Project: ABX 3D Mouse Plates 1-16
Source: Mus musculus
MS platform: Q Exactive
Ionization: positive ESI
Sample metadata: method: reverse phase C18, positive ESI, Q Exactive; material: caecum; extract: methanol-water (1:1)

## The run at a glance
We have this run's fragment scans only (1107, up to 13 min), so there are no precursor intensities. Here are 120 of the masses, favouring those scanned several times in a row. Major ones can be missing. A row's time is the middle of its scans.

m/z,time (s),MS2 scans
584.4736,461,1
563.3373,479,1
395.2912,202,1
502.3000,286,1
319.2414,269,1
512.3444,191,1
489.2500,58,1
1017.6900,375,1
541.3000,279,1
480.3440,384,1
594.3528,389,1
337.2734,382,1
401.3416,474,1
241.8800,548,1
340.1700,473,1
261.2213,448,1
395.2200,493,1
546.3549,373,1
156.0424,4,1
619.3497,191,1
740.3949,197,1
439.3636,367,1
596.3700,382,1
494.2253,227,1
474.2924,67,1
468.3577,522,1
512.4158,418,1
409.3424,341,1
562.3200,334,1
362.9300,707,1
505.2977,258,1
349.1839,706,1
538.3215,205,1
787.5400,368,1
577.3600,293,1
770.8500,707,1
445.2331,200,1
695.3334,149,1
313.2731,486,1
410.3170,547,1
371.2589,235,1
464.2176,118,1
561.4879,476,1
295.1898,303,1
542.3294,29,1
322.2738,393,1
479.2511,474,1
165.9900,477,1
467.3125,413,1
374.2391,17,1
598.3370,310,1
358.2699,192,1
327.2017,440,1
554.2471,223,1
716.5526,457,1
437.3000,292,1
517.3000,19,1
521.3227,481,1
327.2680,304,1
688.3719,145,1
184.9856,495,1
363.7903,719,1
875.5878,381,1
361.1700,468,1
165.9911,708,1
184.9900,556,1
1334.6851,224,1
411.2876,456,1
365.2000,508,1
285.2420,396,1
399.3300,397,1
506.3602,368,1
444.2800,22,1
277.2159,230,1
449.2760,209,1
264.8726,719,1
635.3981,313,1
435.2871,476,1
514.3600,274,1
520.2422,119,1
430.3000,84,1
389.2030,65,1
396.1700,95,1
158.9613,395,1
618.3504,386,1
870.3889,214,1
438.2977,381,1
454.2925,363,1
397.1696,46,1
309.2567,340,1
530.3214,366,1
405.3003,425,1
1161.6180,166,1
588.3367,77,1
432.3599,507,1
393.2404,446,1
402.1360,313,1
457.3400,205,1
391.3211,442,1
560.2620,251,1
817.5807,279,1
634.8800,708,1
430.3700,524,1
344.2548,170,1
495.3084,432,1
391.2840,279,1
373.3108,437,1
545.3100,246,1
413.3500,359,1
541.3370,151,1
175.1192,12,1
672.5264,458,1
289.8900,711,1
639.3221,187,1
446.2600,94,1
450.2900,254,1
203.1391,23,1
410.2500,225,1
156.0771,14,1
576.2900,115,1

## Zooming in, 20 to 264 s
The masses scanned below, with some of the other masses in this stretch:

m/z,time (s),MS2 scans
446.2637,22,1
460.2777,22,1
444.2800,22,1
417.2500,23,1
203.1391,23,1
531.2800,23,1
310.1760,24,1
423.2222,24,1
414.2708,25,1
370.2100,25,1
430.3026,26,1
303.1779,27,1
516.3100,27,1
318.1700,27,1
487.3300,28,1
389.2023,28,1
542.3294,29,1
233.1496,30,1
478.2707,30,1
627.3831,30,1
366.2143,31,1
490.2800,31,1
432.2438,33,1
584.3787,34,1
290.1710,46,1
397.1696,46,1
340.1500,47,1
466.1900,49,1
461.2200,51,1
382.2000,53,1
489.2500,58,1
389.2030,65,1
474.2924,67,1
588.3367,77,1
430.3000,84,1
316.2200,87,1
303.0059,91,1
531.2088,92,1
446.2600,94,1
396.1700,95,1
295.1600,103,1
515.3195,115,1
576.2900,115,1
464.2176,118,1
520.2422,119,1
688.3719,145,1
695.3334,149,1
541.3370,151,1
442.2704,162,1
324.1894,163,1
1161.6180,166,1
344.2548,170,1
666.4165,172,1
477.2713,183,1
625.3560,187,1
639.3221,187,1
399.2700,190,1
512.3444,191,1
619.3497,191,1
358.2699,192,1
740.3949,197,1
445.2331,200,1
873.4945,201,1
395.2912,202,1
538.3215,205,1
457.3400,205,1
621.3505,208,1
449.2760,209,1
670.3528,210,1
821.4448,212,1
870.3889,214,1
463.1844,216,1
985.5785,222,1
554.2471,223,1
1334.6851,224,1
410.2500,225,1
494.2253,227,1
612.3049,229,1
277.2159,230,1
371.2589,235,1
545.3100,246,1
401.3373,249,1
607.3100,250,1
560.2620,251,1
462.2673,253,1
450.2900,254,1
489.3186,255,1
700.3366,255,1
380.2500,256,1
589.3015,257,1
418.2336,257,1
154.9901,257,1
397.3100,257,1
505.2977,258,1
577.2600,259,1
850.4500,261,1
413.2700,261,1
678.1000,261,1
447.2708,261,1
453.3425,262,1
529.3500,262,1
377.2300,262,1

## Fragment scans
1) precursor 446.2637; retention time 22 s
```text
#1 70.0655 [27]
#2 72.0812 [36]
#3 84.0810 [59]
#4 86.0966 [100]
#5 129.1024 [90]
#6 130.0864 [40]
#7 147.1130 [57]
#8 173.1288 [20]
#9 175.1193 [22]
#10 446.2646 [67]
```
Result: Small ions: 173.1288 C8H17N2O2+, 147.1130 C6H15N2O2+, 130.0864 C6H12NO2+, 129.1024 C6H13N2O+, 86.0966 C5H12N+, 84.0810 C5H10N+, 72.0812 C4H10N+, 70.0655 C4H8N+. Commonly read as 86.0966 (leucine or isoleucine immonium), 84.0810 (lysine or pipecolate immonium), 70.0655 (proline immonium), though other structures fit. Candidate ion formulas, none certain: C24H36N3O5+, score 0.10.

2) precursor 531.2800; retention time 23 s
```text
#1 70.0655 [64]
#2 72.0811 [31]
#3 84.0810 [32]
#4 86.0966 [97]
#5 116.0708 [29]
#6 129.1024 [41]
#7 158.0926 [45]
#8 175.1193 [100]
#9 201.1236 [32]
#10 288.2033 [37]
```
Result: Small ions: 158.0926 C6H12N3O2+, 129.1024 C6H13N2O+, 116.0708 C5H10NO2+, 86.0966 C5H12N+, 84.0810 C5H10N+, 72.0811 C4H10N+, 70.0655 C4H8N+. Commonly read as 86.0966 (leucine or isoleucine immonium), 84.0810 (lysine or pipecolate immonium), 70.0655 (proline immonium), though other structures fit.

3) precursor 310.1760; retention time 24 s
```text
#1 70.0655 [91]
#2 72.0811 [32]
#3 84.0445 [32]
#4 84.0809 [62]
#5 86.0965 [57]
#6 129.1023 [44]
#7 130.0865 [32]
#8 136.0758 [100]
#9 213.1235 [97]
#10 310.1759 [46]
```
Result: [M+H]+ of C15H23N3O4; probably Pro-Pro-Pro, O=C(O)C1CCCN1C(=O)C1CCCN1C(=O)C1CCCN1 or a near isomer. Class: Polypeptides.
Assigned peaks: 70.0655 = C4H8N+ | 72.0811 = C4H10N+ | 84.0445 = C4H6NO+ | 84.0809 = C5H10N+ | 86.0965 = C5H12N+ | 129.1023 = C6H13N2O+ | 130.0865 = C6H12NO2+ | 136.0758 = C8H10NO+ | 213.1235 = C10H17N2O3+ (loss of C5H7NO) | 310.1759 = C15H24N3O4+ (precursor)

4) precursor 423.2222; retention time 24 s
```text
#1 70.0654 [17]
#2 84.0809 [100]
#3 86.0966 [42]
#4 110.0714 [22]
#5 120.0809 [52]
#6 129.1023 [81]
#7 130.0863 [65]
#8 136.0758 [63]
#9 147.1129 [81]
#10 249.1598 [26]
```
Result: [M+H]+ of C20H30N4O6; probably glutamylphenylalanyllysine, NCCCCC(NC(=O)C(Cc1ccccc1)NC(=O)C(N)CCC(=O)O)C(=O)O or a near isomer. Class: Polypeptides.
Assigned peaks: 70.0654 = C4H8N+ | 84.0809 = C5H10N+ | 86.0966 = C5H12N+ | 110.0714 = C5H8N3+ | 120.0809 = C8H10N+ | 129.1023 = C6H13N2O+ | 130.0863 = C6H12NO2+ | 136.0758 = C8H10NO+ | 147.1129 = C6H15N2O2+ | 249.1598 = C14H21N2O2+

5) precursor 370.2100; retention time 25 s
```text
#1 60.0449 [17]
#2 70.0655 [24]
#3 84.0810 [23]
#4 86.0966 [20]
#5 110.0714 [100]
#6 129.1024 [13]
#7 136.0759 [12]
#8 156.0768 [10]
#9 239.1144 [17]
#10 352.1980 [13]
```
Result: Likely formula C16H27N5O5 ([M+H]+, ion C16H28N5O5+).
Assigned peaks: 60.0449 = C2H6NO+ | 70.0655 = C4H8N+ | 84.0810 = C5H10N+ | 86.0966 = C5H12N+ | 110.0714 = C5H8N3+ | 129.1024 = C6H13N2O+ | 136.0759 = C8H10NO+ | 156.0768 = C6H10N3O2+ | 239.1144 = C10H15N4O3+ | 352.1980 = C16H26N5O4+ (loss of H2O)

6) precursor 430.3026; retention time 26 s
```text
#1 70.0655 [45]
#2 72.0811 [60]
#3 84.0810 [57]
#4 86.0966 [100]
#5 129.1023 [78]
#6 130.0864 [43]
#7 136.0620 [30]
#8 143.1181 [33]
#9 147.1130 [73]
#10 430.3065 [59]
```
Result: Small ions: 147.1130 C6H15N2O2+, 143.1181 C7H15N2O+, 136.0620 C5H6N5+, 130.0864 C6H12NO2+, 129.1023 C6H13N2O+, 86.0966 C5H12N+, 84.0810 C5H10N+, 72.0811 C4H10N+, 70.0655 C4H8N+. Commonly read as 136.0620 (protonated adenine), 86.0966 (leucine or isoleucine immonium), 84.0810 (lysine or pipecolate immonium), though other structures fit. Candidate ion formulas, none certain: C20H40N5O5+, score 0.37.

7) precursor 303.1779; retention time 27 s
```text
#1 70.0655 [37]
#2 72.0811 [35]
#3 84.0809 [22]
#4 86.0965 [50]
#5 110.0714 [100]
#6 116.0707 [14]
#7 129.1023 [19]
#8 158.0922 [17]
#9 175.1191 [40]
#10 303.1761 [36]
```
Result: Tentative composition C11H23N6O4+. A better scan would help confirm this.
Assigned peaks: 70.0655 = C4H8N+ | 72.0811 = C4H10N+ | 84.0809 = C5H10N+ | 86.0965 = C5H12N+ | 110.0714 = C5H8N3+ | 116.0707 = C5H10NO2+ | 129.1023 = C6H13N2O+ | 158.0922 = C6H12N3O2+ | 175.1191 = C6H15N4O2+ | 303.1761 = C11H23N6O4+ (precursor)

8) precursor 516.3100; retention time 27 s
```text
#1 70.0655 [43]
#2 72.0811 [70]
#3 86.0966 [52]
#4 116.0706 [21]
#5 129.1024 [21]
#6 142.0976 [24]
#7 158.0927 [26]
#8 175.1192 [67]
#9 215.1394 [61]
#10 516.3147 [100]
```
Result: Small ions: 158.0927 C6H12N3O2+, 142.0976 C6H12N3O+, 129.1024 C6H13N2O+, 116.0706 C5H10NO2+, 86.0966 C5H12N+, 72.0811 C4H10N+, 70.0655 C4H8N+. Commonly read as 86.0966 (leucine or isoleucine immonium), 70.0655 (proline immonium), though other structures fit.

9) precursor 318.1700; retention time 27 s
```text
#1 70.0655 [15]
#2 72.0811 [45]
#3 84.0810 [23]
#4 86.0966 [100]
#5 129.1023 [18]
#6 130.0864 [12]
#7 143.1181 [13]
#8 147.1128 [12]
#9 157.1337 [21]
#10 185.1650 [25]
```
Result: Small ions: 157.1337 C8H17N2O+, 147.1128 C6H15N2O2+, 143.1181 C7H15N2O+, 130.0864 C6H12NO2+, 129.1023 C6H13N2O+, 86.0966 C5H12N+, 84.0810 C5H10N+, 72.0811 C4H10N+, 70.0655 C4H8N+. Commonly read as 86.0966 (leucine or isoleucine immonium), 84.0810 (lysine or pipecolate immonium), though other structures fit.

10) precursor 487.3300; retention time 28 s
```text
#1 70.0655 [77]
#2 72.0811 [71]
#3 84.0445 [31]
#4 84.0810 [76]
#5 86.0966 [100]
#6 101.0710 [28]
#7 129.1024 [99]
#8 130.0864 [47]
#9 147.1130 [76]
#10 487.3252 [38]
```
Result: Small ions: 147.1130 C6H15N2O2+, 130.0864 C6H12NO2+, 129.1024 C6H13N2O+, 101.0710 C4H9N2O+, 86.0966 C5H12N+, 84.0810 C5H10N+, 84.0445 C4H6NO+, 72.0811 C4H10N+, 70.0655 C4H8N+. Commonly read as 86.0966 (leucine or isoleucine immonium), 84.0810 (lysine or pipecolate immonium), 84.0445 (glutamate or glutamine fragment), though other structures fit.

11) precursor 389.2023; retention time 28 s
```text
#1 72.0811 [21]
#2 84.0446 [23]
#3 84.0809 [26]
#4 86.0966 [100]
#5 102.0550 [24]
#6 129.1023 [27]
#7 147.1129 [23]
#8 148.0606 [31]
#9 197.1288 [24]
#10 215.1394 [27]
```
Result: Likely formula C16H28N4O7 ([M+H]+, ion C16H29N4O7+). A better scan would help confirm this.
Candidates for C16H28N4O7 [M+H]+, with the chance of each: Ile-Gln-Glu, CCC(C)C(N)C(=O)NC(CCC(N)=O)C(=O)NC(CCC(=O)O)C(=O)O, p=5% | Leu-Gln-Glu, CC(C)CC(N)C(=O)NC(CCC(N)=O)C(=O)NC(CCC(=O)O)C(=O)O, p=4% | Ile-Glu-Gln, CCC(C)C(N)C(=O)NC(CCC(=O)O)C(=O)NC(CCC(N)=O)C(=O)O, p=3% | something else, p=88%
Assigned peaks: 72.0811 = C4H10N+ | 84.0446 = C4H6NO+ | 84.0809 = C5H10N+ | 86.0966 = C5H12N+ | 102.0550 = C4H8NO2+ | 129.1023 = C6H13N2O+ | 147.1129 = C6H15N2O2+ | 148.0606 = C5H10NO4+ | 197.1288 = C10H17N2O2+ | 215.1394 = C10H19N2O3+

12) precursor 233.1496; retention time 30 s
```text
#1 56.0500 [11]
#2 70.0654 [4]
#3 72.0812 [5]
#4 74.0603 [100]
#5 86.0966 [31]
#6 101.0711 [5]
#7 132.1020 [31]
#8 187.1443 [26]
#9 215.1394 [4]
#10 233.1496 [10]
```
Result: Likely formula C10H20N2O4 ([M+H]+, ion C10H21N2O4+). Class: Carboxylic acids and derivatives.
Assigned peaks: 56.0500 = C3H6N+ | 70.0654 = C4H8N+ | 72.0812 = C4H10N+ | 74.0603 = C3H8NO+ | 86.0966 = C5H12N+ | 101.0711 = C4H9N2O+ | 132.1020 = C6H14NO2+ | 187.1443 = C9H19N2O2+ (loss of CH2O2) | 215.1394 = C10H19N2O3+ (loss of H2O) | 233.1496 = C10H21N2O4+ (precursor)

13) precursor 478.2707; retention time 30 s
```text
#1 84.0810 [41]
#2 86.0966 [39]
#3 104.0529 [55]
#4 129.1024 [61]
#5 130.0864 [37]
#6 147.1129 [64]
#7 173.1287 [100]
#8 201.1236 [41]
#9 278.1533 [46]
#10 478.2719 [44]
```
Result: Likely formula C20H39N5O6S ([M+H]+, ion C20H40N5O6S+). Class: Polypeptides.
Candidates for C20H39N5O6S [M+H]+, with the chance of each: CCC(C)C(NC(=O)C(N)CO)C(=O)NC(CCSC)C(=O)NC(CCCCN)C(=O)O (in silico), p=6% | CSCCC(NC(=O)C(CC(C)C)NC(=O)C(N)CO)C(=O)NC(CCCCN)C(=O)O (in silico), p=4% | something else, p=90%
Assigned peaks: 84.0810 = C5H10N+ | 86.0966 = C5H12N+ | 104.0529 = C4H10NS+ | 129.1024 = C6H13N2O+ | 130.0864 = C6H12NO2+ | 147.1129 = C6H15N2O2+ | 173.1287 = C8H17N2O2+ | 201.1236 = C9H17N2O3+ | 278.1533 = C11H24N3O3S+ | 478.2719 = C20H40N5O6S+ (precursor)

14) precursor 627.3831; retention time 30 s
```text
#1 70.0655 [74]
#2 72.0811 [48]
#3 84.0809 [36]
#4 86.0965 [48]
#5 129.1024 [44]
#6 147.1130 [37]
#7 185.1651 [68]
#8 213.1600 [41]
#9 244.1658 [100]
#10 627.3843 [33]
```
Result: Likely formula C28H50N8O8 ([M+H]+, ion C28H51N8O8+).
Assigned peaks: 70.0655 = C4H8N+ | 72.0811 = C4H10N+ | 84.0809 = C5H10N+ | 86.0965 = C5H12N+ | 129.1024 = C6H13N2O+ | 147.1130 = C6H15N2O2+ | 185.1651 = C10H21N2O+ | 213.1600 = C11H21N2O2+ | 244.1658 = C11H22N3O3+ | 627.3843 = C28H51N8O8+ (precursor)

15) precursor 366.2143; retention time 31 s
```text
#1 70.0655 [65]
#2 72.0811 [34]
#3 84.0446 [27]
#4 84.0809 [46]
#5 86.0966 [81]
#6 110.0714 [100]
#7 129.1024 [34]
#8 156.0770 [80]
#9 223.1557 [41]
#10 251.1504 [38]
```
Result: Likely formula C17H27N5O4 ([M+H]+, ion C17H28N5O4+).
Candidates for C17H27N5O4 [M+H]+, with the chance of each: CC(C)CC(N)C(=O)NC(Cc1cnc[nH]1)C(=O)N1CCCC1C(=O)O, p=8% | CCC(C)C(N)C(=O)NC(Cc1cnc[nH]1)C(=O)N1CCCC1C(=O)O, p=6% | something else, p=86%
Assigned peaks: 70.0655 = C4H8N+ | 72.0811 = C4H10N+ | 84.0446 = C4H6NO+ | 84.0809 = C5H10N+ | 86.0966 = C5H12N+ | 110.0714 = C5H8N3+ | 129.1024 = C6H13N2O+ | 156.0770 = C6H10N3O2+ | 223.1557 = C11H19N4O+ | 251.1504 = C12H19N4O2+

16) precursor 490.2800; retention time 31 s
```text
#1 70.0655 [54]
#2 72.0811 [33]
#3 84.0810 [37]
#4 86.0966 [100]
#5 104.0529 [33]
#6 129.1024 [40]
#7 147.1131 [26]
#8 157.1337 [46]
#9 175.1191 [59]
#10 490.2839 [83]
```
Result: Tentative composition C20H40N7O5S+.
Assigned peaks: 70.0655 = C4H8N+ | 72.0811 = C4H10N+ | 84.0810 = C5H10N+ | 86.0966 = C5H12N+ | 104.0529 = C4H10NS+ | 129.1024 = C6H13N2O+ | 147.1131 = C6H15N2O2+ | 157.1337 = C8H17N2O+ | 175.1191 = C6H15N4O2+ | 490.2839 = C20H40N7O5S+ (precursor)

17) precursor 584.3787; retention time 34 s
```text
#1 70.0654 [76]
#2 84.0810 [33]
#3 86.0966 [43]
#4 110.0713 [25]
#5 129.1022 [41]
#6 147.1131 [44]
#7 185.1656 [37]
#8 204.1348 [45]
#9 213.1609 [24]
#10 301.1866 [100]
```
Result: Likely formula C27H49N7O7 ([M+H]+, ion C27H50N7O7+). Class: Polypeptides.
Assigned peaks: 70.0654 = C4H8N+ | 84.0810 = C5H10N+ | 86.0966 = C5H12N+ | 110.0713 = C5H8N3+ | 129.1022 = C6H13N2O+ | 147.1131 = C6H15N2O2+ | 185.1656 = C10H21N2O+ | 204.1348 = C8H18N3O3+ | 213.1609 = C11H21N2O2+ | 301.1866 = C13H25N4O4+

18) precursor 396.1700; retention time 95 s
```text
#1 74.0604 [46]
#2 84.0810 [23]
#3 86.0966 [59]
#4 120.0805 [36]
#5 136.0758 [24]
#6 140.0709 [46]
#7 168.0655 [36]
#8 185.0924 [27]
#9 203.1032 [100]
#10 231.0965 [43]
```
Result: Small ions: 168.0655 C8H10NO3+, 140.0709 C7H10NO2+, 136.0758 C8H10NO+, 120.0805 C8H10N+, 86.0966 C5H12N+, 84.0810 C5H10N+, 74.0604 C3H8NO+. Commonly read as 136.0758 (tyrosine immonium), 120.0805 (phenylalanine immonium), 86.0966 (leucine or isoleucine immonium), though other structures fit.

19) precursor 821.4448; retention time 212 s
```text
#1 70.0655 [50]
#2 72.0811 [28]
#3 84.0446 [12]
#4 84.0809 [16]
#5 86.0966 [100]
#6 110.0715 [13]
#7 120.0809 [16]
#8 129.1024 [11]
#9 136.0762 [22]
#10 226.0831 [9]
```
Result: Tentative composition C43H61N6O10+. This ion alone may not settle the call.
Assigned peaks: 70.0655 = C4H8N+ | 72.0811 = C4H10N+ | 84.0446 = C4H6NO+ | 84.0809 = C5H10N+ | 86.0966 = C5H12N+ | 110.0715 = C5H8N3+ | 120.0809 = C8H10N+ | 129.1024 = C6H13N2O+ | 136.0762 = C8H10NO+ | 226.0831 = C9H12N3O4+

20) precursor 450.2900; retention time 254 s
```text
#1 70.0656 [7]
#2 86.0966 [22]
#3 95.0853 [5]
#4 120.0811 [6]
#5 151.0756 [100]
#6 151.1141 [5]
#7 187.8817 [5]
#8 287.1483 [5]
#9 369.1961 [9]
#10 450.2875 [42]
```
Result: Small ions: 120.0811 C8H10N+, 86.0966 C5H12N+, 70.0656 C4H8N+. Commonly read as 86.0966 (leucine or isoleucine immonium), though other structures fit. Candidate ion formulas, none certain: C22H44NO6S+, score 0.11.

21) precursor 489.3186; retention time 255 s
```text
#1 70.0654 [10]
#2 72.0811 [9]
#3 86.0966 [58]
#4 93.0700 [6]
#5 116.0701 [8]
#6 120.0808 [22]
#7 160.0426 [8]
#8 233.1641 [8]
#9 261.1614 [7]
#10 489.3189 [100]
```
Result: Small ions: 120.0808 C8H10N+, 116.0701 C5H10NO2+, 93.0700 C7H9+, 86.0966 C5H12N+, 72.0811 C4H10N+, 70.0654 C4H8N+. Commonly read as 120.0808 (phenylalanine immonium), 86.0966 (leucine or isoleucine immonium), 70.0654 (proline immonium), though other structures fit.

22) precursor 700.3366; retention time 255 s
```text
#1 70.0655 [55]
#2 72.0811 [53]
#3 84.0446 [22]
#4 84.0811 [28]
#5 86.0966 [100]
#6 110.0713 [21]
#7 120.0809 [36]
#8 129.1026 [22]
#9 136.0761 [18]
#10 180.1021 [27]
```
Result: Likely formula C35H49N5O8S ([M+H]+, ion C35H50N5O8S+). Class: Tetrapyrroles and derivatives. A better scan would help confirm this.
Assigned peaks: 70.0655 = C4H8N+ | 72.0811 = C4H10N+ | 84.0446 = C4H6NO+ | 84.0811 = C5H10N+ | 86.0966 = C5H12N+ | 110.0713 = C5H8N3+ | 120.0809 = C8H10N+ | 129.1026 = C6H13N2O+ | 136.0761 = C8H10NO+ | 180.1021 = C10H14NO2+

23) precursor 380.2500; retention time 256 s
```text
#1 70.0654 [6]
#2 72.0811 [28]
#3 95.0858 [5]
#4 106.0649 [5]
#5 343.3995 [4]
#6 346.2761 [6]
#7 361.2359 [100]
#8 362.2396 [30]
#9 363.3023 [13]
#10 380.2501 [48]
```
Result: Small ions: 72.0811 C4H10N+, 70.0654 C4H8N+.

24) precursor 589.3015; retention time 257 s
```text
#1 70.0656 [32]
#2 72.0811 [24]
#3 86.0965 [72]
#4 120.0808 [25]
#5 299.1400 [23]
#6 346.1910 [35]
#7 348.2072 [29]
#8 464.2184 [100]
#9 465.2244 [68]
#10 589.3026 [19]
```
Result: Tentative composition C33H41N4O6+.
Candidates for C33H40N4O6 [M+H]+, with the chance of each: CC=C1C(=CC2=NC(=Cc3[nH]c(CC4NC(=O)C(CC)=C4C)c(C)c3CCC(=O)O)C(CCC(=O)O)=C2C)NC(=O)C1C (in silico), p=11% | something else, p=89%
Assigned peaks: 70.0656 = C4H8N+ | 72.0811 = C4H10N+ | 86.0965 = C5H12N+ | 120.0808 = C8H10N+ | 299.1400 = C17H19N2O3+ | 346.1910 = C22H24N3O+ | 348.2072 = C22H26N3O+ | 464.2184 = C26H30N3O5+ | 465.2244 = C26H31N3O5+• | 589.3026 = C33H41N4O6+ (precursor)

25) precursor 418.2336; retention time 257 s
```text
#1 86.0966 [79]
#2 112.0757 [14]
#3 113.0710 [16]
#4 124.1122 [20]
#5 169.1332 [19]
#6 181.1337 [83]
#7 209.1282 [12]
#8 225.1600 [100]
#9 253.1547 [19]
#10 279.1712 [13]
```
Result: Candidate ion formulas, none certain: C22H32N3O5+, score 0.65. If right, neutral C22H31N3O5, [M+H]+. Assuming C22H32N3O5+: assigned product ions: 279.1712 C15H23N2O3+, 253.1547 C13H21N2O3+, 225.1600 C12H21N2O2+, 209.1282 C11H17N2O2+, 181.1337 C10H17N2O+, 169.1332 C9H17N2O+, 124.1122 C8H14N+, 113.0710 C5H9N2O+, 112.0757 C6H10NO+, 86.0966 C5H12N+.

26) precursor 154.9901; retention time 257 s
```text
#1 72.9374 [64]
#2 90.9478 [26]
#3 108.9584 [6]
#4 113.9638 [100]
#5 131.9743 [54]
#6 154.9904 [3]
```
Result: Reads as inorganic or metal-containing ion.

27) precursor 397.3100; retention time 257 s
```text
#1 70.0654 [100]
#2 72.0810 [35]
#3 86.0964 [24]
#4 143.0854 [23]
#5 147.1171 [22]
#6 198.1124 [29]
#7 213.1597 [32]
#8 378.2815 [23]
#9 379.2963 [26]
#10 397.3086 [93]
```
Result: Small ions: 147.1171 C11H15+, 143.0854 C11H11+, 86.0964 C5H12N+, 72.0810 C4H10N+, 70.0654 C4H8N+. Commonly read as 86.0964 (leucine or isoleucine immonium), 70.0654 (proline immonium), though other structures fit.

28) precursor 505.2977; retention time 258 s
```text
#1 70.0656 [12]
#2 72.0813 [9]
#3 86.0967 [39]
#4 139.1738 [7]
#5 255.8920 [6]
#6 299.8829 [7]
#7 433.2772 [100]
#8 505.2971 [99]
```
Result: Small ions: 86.0967 C5H12N+, 72.0813 C4H10N+, 70.0656 C4H8N+. Commonly read as 86.0967 (leucine or isoleucine immonium), though other structures fit.

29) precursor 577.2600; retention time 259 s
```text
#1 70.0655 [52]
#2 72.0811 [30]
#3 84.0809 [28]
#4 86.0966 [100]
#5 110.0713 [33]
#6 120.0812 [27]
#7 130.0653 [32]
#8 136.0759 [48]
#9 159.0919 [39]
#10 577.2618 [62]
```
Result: Small ions: 159.0919 C10H11N2+, 136.0759 C8H10NO+, 130.0653 C9H8N+, 120.0812 C8H10N+, 110.0713 C5H8N3+, 86.0966 C5H12N+, 84.0809 C5H10N+, 72.0811 C4H10N+, 70.0655 C4H8N+. Commonly read as 159.0919 (tryptophan immonium), 136.0759 (tyrosine immonium), 130.0653 (indole methylene), though other structures fit. Candidate ion formulas, none certain: C25H41N2O13+, score 0.33.

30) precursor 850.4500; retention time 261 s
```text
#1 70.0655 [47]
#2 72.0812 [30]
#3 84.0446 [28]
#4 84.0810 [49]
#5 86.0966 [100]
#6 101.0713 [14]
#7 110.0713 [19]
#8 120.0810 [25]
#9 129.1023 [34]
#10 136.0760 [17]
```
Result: Small ions: 136.0760 C8H10NO+, 129.1023 C6H13N2O+, 120.0810 C8H10N+, 110.0713 C5H8N3+, 101.0713 C4H9N2O+, 86.0966 C5H12N+, 84.0810 C5H10N+, 84.0446 C4H6NO+, 72.0812 C4H10N+, 70.0655 C4H8N+. Commonly read as 136.0760 (tyrosine immonium), 120.0810 (phenylalanine immonium), 110.0713 (histidine immonium), though other structures fit.

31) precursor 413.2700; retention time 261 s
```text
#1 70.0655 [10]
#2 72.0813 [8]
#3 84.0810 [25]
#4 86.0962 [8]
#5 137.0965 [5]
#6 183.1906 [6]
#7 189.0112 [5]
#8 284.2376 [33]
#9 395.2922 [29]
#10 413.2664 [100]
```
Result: Small ions: 137.0965 C9H13O+, 86.0962 C5H12N+, 84.0810 C5H10N+, 72.0813 C4H10N+, 70.0655 C4H8N+. Commonly read as 86.0962 (leucine or isoleucine immonium), 84.0810 (lysine or pipecolate immonium), 70.0655 (proline immonium), though other structures fit.

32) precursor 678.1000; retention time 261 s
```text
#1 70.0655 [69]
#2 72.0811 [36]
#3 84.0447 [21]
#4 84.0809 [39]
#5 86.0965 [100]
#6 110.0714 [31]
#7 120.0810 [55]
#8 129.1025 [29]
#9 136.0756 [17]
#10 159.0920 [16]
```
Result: Small ions: 159.0920 C10H11N2+, 136.0756 C8H10NO+, 129.1025 C6H13N2O+, 120.0810 C8H10N+, 110.0714 C5H8N3+, 86.0965 C5H12N+, 84.0809 C5H10N+, 84.0447 C4H6NO+, 72.0811 C4H10N+, 70.0655 C4H8N+. Commonly read as 159.0920 (tryptophan immonium), 136.0756 (tyrosine immonium), 120.0810 (phenylalanine immonium), though other structures fit.

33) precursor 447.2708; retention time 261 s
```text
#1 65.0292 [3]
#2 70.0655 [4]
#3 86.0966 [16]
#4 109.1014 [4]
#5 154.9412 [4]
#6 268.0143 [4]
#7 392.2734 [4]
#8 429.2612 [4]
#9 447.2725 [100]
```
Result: Precursor loses H2O to 429.2612. Small ions: 109.1014 C8H13+, 86.0966 C5H12N+, 70.0655 C4H8N+. Commonly read as 86.0966 (leucine or isoleucine immonium), 70.0655 (proline immonium), though other structures fit. Candidate ion formulas, none certain: C21H39N2O8+, score 0.28.

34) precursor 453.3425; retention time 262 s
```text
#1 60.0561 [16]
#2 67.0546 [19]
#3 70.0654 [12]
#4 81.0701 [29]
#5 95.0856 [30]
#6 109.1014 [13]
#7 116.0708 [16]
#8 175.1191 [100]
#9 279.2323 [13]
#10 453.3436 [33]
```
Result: Small ions: 116.0708 C5H10NO2+, 109.1014 C8H13+, 95.0856 C7H11+, 81.0701 C6H9+, 70.0654 C4H8N+, 67.0546 C5H7+. Candidate ion formulas, none certain: C24H45N4O4+, score 0.15.

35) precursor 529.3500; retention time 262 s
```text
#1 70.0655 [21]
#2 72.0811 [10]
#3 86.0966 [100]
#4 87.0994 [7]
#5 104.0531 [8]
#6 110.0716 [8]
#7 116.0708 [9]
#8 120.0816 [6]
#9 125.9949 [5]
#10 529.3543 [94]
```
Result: Small ions: 116.0708 C5H10NO2+, 110.0716 C5H8N3+, 86.0966 C5H12N+, 72.0811 C4H10N+, 70.0655 C4H8N+. Commonly read as 86.0966 (leucine or isoleucine immonium), 70.0655 (proline immonium), though other structures fit.

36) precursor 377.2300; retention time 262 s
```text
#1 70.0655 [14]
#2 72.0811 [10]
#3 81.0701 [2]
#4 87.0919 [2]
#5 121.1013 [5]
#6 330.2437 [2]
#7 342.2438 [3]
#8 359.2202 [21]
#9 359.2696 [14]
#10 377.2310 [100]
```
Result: Precursor loses H2O to 359.2202. Small ions: 121.1013 C9H13+, 87.0919 C4H11N2+, 81.0701 C6H9+, 72.0811 C4H10N+, 70.0655 C4H8N+. Commonly read as 70.0655 (proline immonium), though other structures fit.

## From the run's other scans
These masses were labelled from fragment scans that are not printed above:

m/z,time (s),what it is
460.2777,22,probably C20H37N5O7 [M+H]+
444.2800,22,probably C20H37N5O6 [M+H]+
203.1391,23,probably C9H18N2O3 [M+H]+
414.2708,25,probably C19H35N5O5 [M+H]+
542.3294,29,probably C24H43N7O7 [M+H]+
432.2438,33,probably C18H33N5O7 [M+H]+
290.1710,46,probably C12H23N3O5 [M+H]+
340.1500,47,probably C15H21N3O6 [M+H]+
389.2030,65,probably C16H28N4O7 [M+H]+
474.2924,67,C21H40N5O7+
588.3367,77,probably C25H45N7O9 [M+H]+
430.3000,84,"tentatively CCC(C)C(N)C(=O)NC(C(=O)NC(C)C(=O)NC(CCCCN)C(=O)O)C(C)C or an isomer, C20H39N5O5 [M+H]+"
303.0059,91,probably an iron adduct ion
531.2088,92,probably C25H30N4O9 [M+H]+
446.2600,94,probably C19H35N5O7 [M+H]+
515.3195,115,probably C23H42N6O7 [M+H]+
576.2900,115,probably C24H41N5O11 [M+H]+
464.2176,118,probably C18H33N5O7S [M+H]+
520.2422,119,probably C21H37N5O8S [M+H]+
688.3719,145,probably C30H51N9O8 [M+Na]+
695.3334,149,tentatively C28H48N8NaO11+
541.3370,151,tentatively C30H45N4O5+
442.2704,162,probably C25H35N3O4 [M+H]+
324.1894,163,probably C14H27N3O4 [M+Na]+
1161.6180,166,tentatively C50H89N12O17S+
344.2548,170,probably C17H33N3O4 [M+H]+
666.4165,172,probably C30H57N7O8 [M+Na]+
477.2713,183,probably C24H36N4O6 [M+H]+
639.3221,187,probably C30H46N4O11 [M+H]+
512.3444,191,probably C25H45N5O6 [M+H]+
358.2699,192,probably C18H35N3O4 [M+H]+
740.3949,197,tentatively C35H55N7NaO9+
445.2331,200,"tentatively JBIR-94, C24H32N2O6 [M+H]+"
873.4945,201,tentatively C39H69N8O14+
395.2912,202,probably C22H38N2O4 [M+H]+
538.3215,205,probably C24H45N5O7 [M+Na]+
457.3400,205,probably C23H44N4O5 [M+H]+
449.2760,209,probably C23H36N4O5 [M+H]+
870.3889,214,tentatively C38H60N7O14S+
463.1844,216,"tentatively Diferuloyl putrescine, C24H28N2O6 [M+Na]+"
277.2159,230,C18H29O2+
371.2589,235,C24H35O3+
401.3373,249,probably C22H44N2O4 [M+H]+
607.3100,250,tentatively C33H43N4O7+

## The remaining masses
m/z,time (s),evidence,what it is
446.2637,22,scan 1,unlabelled
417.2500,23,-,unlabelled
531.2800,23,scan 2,unlabelled
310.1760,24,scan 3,"likely Pro-Pro-Pro or an isomer, C15H23N3O4 [M+H]+"
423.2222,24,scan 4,"likely glutamylphenylalanyllysine or an isomer, C20H30N4O6 [M+H]+"
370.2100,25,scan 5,probably C16H27N5O5 [M+H]+
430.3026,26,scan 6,unlabelled
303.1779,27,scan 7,tentatively C11H23N6O4+
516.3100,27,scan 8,unlabelled
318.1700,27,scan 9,unlabelled
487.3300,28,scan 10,unlabelled
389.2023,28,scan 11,probably C16H28N4O7 [M+H]+
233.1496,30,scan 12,probably C10H20N2O4 [M+H]+
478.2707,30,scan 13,probably C20H39N5O6S [M+H]+
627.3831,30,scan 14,probably C28H50N8O8 [M+H]+
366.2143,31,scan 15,probably C17H27N5O4 [M+H]+
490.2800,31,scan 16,tentatively C20H40N7O5S+
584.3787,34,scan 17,probably C27H49N7O7 [M+H]+
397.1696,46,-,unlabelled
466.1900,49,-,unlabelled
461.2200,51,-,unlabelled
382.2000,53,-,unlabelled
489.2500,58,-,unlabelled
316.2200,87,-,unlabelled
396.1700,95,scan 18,unlabelled
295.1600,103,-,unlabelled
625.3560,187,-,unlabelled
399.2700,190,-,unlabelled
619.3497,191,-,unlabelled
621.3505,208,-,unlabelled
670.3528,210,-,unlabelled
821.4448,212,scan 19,tentatively C43H61N6O10+
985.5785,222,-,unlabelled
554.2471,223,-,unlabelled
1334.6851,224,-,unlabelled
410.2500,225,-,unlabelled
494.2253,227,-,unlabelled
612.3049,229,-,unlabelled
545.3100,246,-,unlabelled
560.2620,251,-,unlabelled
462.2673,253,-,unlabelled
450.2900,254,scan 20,unlabelled
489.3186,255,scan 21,unlabelled
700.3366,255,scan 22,probably C35H49N5O8S [M+H]+
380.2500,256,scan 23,unlabelled
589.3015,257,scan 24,tentatively C33H41N4O6+
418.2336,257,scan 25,unlabelled
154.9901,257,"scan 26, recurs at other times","probably an inorganic or metal-containing ion (perhaps background, or a peak's tail)"
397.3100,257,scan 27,unlabelled
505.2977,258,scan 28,unlabelled
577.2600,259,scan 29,unlabelled
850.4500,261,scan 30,unlabelled
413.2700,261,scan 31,unlabelled
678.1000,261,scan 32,unlabelled
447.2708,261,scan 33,unlabelled
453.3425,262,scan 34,unlabelled
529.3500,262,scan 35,unlabelled
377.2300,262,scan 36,unlabelled